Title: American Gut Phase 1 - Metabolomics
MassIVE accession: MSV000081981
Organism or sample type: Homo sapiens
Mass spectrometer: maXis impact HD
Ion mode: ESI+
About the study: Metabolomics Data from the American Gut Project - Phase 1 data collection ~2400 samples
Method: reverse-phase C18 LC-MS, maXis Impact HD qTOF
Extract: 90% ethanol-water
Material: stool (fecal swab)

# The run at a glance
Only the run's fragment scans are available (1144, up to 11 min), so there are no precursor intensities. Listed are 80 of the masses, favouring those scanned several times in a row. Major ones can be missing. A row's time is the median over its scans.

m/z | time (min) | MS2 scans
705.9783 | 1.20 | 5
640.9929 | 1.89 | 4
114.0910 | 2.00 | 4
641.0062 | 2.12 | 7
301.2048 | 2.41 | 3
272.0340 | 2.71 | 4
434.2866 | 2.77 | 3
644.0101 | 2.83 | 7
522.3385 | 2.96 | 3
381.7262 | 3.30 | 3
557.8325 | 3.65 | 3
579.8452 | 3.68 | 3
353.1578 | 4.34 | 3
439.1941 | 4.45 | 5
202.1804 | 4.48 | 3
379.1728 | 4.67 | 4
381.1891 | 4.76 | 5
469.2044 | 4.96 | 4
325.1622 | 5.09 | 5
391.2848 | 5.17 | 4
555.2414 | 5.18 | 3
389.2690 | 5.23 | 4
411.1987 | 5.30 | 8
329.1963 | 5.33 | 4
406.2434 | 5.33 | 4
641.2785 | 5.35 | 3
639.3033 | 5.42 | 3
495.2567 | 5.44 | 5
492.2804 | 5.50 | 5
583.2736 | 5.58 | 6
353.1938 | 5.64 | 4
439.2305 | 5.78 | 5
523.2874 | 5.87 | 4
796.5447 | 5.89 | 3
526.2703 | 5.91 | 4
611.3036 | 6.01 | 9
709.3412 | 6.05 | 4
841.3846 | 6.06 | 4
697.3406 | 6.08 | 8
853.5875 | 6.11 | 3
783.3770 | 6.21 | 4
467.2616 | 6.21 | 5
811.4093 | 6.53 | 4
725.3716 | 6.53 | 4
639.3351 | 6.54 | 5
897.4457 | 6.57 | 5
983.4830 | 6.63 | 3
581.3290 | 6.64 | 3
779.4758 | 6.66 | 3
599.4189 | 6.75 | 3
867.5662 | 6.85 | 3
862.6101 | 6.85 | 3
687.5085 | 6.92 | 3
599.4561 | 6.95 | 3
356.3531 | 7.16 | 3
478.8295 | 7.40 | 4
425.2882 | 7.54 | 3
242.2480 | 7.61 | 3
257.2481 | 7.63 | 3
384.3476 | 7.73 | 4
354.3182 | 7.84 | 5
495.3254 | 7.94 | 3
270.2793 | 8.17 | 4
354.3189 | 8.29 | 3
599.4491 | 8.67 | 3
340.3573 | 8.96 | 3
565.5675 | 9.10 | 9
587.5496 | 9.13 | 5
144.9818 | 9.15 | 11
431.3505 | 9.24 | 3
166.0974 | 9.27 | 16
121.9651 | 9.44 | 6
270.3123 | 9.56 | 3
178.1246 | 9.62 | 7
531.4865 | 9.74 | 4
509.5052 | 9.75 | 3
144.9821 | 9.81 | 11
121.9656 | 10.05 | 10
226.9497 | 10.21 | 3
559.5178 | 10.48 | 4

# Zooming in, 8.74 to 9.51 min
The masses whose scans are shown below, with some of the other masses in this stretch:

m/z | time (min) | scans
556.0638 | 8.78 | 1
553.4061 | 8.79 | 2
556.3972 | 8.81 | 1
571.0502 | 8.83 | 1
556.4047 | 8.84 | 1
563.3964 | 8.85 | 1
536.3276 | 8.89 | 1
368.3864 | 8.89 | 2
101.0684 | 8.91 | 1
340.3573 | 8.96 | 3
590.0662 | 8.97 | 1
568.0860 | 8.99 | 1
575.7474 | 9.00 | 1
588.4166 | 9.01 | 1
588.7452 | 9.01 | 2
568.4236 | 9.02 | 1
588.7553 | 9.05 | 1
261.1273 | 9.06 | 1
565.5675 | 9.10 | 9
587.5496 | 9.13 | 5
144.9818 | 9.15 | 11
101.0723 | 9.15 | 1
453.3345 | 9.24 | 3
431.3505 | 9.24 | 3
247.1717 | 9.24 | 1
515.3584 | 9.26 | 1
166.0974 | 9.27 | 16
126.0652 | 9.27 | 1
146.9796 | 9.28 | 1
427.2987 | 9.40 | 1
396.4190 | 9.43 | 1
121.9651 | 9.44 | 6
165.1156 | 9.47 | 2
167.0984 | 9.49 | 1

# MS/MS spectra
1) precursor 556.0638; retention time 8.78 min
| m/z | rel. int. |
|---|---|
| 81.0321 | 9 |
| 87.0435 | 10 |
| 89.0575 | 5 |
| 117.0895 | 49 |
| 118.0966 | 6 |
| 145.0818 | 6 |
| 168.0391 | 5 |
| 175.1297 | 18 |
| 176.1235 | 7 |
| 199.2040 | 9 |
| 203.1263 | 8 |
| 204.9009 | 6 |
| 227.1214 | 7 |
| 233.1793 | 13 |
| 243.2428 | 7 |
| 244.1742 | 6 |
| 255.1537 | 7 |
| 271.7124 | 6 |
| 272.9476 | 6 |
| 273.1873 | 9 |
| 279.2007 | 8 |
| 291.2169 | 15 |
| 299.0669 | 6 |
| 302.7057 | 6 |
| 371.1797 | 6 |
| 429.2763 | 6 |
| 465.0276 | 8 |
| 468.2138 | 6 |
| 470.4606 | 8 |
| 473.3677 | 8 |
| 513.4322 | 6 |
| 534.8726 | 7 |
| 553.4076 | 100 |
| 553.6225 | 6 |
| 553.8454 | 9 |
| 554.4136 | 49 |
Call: Fragments with one fitting formula: 168.0391 C6H6N3O3+, 118.0966 C4H12N3O+, 87.0435 C4H7O2+.

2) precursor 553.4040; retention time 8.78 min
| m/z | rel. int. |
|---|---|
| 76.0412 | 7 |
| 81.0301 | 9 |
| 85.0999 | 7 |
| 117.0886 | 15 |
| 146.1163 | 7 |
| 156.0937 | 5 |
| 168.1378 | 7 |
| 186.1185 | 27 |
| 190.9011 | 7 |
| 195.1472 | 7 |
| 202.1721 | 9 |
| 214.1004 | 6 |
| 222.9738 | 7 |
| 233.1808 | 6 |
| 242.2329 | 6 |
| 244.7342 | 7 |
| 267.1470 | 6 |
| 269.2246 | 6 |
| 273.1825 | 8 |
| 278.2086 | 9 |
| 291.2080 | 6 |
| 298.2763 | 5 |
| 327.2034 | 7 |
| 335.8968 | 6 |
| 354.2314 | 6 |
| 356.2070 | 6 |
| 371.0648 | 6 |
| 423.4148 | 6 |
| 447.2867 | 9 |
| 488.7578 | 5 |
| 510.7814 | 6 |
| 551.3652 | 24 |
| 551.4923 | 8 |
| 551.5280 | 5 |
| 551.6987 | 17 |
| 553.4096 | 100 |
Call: Best ion formula, uncertain: C30H58NaO7+. This scan alone may not settle the call.

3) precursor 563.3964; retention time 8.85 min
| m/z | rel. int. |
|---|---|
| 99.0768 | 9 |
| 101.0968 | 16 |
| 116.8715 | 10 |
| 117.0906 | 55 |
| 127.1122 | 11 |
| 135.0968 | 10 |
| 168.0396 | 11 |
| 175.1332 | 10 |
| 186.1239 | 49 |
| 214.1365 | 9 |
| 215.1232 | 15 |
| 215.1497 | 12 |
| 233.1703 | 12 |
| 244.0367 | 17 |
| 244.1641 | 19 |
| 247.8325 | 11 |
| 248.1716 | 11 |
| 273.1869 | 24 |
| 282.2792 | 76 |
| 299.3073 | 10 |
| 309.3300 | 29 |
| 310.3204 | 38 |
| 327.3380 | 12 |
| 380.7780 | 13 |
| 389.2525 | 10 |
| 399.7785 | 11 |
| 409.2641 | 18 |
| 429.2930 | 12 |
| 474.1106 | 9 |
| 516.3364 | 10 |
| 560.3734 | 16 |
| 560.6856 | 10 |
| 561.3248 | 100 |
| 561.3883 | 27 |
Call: Best ion formula, uncertain: C33H55O7+. This scan alone may not settle the call. Some main peaks are unassigned, so the spectrum may be mixed.

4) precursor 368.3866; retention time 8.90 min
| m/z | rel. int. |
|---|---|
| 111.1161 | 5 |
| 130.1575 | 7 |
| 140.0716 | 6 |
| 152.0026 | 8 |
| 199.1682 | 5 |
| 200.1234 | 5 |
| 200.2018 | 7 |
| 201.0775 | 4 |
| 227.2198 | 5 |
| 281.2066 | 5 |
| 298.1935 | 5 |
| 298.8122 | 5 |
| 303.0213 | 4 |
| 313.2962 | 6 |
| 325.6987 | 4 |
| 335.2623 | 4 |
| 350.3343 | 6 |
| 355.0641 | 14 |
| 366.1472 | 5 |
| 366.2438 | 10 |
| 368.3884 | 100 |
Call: Best ion formula, uncertain: C24H50NO+. This scan alone may not settle the call.

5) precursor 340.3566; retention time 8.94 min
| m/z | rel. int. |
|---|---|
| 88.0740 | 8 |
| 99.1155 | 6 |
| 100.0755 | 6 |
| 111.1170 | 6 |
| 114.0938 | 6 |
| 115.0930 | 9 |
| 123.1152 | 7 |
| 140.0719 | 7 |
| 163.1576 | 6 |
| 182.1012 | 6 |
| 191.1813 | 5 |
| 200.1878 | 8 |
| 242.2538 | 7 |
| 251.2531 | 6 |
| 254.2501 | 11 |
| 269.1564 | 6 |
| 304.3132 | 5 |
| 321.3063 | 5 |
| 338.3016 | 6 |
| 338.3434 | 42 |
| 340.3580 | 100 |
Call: Composition C22H46NO+; not identified further. This scan alone may not settle the call.

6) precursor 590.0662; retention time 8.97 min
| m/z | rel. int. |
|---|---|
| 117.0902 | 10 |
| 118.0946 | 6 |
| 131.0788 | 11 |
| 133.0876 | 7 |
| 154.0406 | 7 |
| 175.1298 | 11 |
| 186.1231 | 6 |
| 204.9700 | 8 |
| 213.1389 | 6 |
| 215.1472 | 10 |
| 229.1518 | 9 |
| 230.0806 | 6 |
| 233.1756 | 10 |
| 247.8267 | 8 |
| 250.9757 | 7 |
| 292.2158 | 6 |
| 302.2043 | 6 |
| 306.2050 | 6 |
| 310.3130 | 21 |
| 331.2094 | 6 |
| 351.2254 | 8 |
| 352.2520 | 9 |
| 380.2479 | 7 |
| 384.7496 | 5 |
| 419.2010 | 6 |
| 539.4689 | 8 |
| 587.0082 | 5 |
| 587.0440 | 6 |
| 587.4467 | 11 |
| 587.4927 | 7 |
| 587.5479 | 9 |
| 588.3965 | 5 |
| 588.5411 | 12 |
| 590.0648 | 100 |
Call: Reads as inorganic or metal-containing ion. This scan alone may not settle the call.

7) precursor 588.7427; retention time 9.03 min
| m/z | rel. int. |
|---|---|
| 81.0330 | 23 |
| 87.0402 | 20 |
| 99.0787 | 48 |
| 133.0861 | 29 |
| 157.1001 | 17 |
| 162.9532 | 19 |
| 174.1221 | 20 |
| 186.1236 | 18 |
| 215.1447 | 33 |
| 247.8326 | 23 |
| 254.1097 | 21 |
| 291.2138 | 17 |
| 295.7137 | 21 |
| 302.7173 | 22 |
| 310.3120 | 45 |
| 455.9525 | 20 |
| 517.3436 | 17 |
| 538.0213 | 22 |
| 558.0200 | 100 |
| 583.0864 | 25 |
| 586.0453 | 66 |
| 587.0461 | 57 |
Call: Fragments with one fitting formula: 157.1001 C12H13+, 133.0861 C6H13O3+.

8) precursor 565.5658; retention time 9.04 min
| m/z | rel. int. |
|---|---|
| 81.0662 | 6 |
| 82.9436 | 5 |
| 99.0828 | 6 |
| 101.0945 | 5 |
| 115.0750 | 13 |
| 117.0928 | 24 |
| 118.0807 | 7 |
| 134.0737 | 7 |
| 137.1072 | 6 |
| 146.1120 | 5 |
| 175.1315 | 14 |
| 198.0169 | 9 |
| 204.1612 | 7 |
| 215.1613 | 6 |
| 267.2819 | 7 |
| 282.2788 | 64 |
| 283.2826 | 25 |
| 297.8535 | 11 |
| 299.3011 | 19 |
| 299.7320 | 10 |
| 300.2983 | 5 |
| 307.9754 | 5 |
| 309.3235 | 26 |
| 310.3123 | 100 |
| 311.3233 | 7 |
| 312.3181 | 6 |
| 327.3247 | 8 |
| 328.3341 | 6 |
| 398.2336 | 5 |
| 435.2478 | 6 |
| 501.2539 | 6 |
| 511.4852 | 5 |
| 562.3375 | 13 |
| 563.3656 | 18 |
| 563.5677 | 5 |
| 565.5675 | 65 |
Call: Best ion formula, uncertain: C36H73N2O2+.

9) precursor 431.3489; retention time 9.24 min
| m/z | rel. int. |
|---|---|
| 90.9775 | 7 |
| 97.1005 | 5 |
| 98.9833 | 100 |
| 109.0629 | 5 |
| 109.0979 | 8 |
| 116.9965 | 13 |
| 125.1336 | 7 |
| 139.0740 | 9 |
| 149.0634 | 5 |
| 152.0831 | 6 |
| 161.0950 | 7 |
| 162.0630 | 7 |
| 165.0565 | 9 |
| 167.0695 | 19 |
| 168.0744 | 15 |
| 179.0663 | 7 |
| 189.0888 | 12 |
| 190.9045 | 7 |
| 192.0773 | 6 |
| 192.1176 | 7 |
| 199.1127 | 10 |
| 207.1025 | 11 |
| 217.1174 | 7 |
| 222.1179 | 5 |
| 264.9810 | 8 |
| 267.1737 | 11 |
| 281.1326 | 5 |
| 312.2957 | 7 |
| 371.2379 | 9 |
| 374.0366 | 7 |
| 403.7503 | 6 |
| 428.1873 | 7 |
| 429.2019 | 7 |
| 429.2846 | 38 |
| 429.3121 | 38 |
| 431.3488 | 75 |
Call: Best ion formula, uncertain: C28H47O3+. This scan alone may not settle the call. Some main peaks are unassigned, so the spectrum may be mixed.

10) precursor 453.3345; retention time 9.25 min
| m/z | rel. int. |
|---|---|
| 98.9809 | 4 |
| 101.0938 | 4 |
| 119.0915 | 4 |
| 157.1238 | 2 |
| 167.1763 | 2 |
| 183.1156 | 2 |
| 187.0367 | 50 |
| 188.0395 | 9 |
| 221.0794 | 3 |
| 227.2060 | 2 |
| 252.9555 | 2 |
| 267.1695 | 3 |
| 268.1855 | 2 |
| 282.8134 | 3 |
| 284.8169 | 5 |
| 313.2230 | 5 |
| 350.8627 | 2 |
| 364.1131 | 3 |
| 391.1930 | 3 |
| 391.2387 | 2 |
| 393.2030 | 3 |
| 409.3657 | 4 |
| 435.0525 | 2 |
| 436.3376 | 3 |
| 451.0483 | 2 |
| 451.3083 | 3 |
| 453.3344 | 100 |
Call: Composition C30H45O3+; not identified further. This scan alone may not settle the call.

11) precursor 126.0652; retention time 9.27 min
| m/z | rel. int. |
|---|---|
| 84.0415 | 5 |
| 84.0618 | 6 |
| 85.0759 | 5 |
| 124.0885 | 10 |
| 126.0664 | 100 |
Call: Best ion formula, uncertain: C5H8N3O+. This scan alone may not settle the call.

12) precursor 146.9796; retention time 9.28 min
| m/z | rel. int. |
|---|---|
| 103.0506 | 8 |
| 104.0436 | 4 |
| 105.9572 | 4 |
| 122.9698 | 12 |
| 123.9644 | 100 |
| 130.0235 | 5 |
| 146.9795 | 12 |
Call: Reads as inorganic or metal-containing ion.

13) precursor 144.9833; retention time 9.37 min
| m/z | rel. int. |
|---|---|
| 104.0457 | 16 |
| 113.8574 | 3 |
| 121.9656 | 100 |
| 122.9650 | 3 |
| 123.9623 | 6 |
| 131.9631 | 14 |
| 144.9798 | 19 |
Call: Best ion formula, uncertain: C5H2N2NaS+. This scan alone may not settle the call. Some main peaks are unassigned, so the spectrum may be mixed.

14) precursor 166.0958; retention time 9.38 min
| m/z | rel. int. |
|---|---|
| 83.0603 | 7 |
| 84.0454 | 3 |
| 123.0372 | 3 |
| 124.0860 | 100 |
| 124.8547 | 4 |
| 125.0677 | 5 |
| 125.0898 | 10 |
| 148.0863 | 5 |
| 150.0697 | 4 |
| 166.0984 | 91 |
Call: Mass differences fit C2H2O to 124.0860. Fragments with one fitting formula: 124.0860 C6H10N3+, 83.0603 C4H7N2+.

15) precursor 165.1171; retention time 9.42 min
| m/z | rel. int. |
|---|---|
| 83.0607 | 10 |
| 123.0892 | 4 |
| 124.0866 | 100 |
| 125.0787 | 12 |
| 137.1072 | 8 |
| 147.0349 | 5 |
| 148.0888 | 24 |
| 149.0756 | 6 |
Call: Not annotated.

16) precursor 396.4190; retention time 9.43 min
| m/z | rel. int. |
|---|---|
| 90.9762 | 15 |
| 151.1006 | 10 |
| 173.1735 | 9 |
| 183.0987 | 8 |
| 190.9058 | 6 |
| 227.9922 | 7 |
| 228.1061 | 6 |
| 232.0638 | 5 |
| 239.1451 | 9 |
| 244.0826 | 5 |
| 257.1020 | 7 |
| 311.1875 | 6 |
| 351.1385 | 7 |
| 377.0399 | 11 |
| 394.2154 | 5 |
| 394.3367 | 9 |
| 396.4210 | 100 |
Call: Best ion formula, uncertain: C26H54NO+. This scan alone may not settle the call.

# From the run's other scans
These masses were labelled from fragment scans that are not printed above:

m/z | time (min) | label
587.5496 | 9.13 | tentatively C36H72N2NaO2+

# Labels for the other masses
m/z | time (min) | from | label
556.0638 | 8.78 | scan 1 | unassigned
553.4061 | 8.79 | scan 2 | tentatively C30H58NaO7+
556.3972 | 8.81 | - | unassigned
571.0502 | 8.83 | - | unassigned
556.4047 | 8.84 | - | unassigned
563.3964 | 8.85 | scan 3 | tentatively C33H55O7+ (the spectrum may be mixed)
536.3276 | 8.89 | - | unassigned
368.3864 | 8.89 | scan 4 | tentatively C24H50NO+
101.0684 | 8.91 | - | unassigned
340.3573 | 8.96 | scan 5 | probably C22H46NO+
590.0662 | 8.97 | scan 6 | probably an inorganic or metal-containing ion
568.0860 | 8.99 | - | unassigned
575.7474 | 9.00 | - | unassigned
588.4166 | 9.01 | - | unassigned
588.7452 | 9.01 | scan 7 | unassigned
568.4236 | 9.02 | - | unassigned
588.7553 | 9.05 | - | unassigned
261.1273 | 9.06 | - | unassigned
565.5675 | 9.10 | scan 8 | tentatively C36H73N2O2+
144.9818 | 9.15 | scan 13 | tentatively C5H2N2NaS+ (the spectrum may be mixed)
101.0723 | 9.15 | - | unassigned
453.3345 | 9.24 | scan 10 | probably C30H45O3+
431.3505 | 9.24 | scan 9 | tentatively C28H47O3+ (the spectrum may be mixed)
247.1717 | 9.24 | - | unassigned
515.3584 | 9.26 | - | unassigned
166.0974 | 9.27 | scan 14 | unassigned
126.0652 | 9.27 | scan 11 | tentatively C5H8N3O+
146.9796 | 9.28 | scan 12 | probably an inorganic or metal-containing ion
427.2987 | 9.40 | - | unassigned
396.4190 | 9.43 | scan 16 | tentatively C26H54NO+
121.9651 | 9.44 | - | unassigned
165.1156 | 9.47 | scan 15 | unassigned
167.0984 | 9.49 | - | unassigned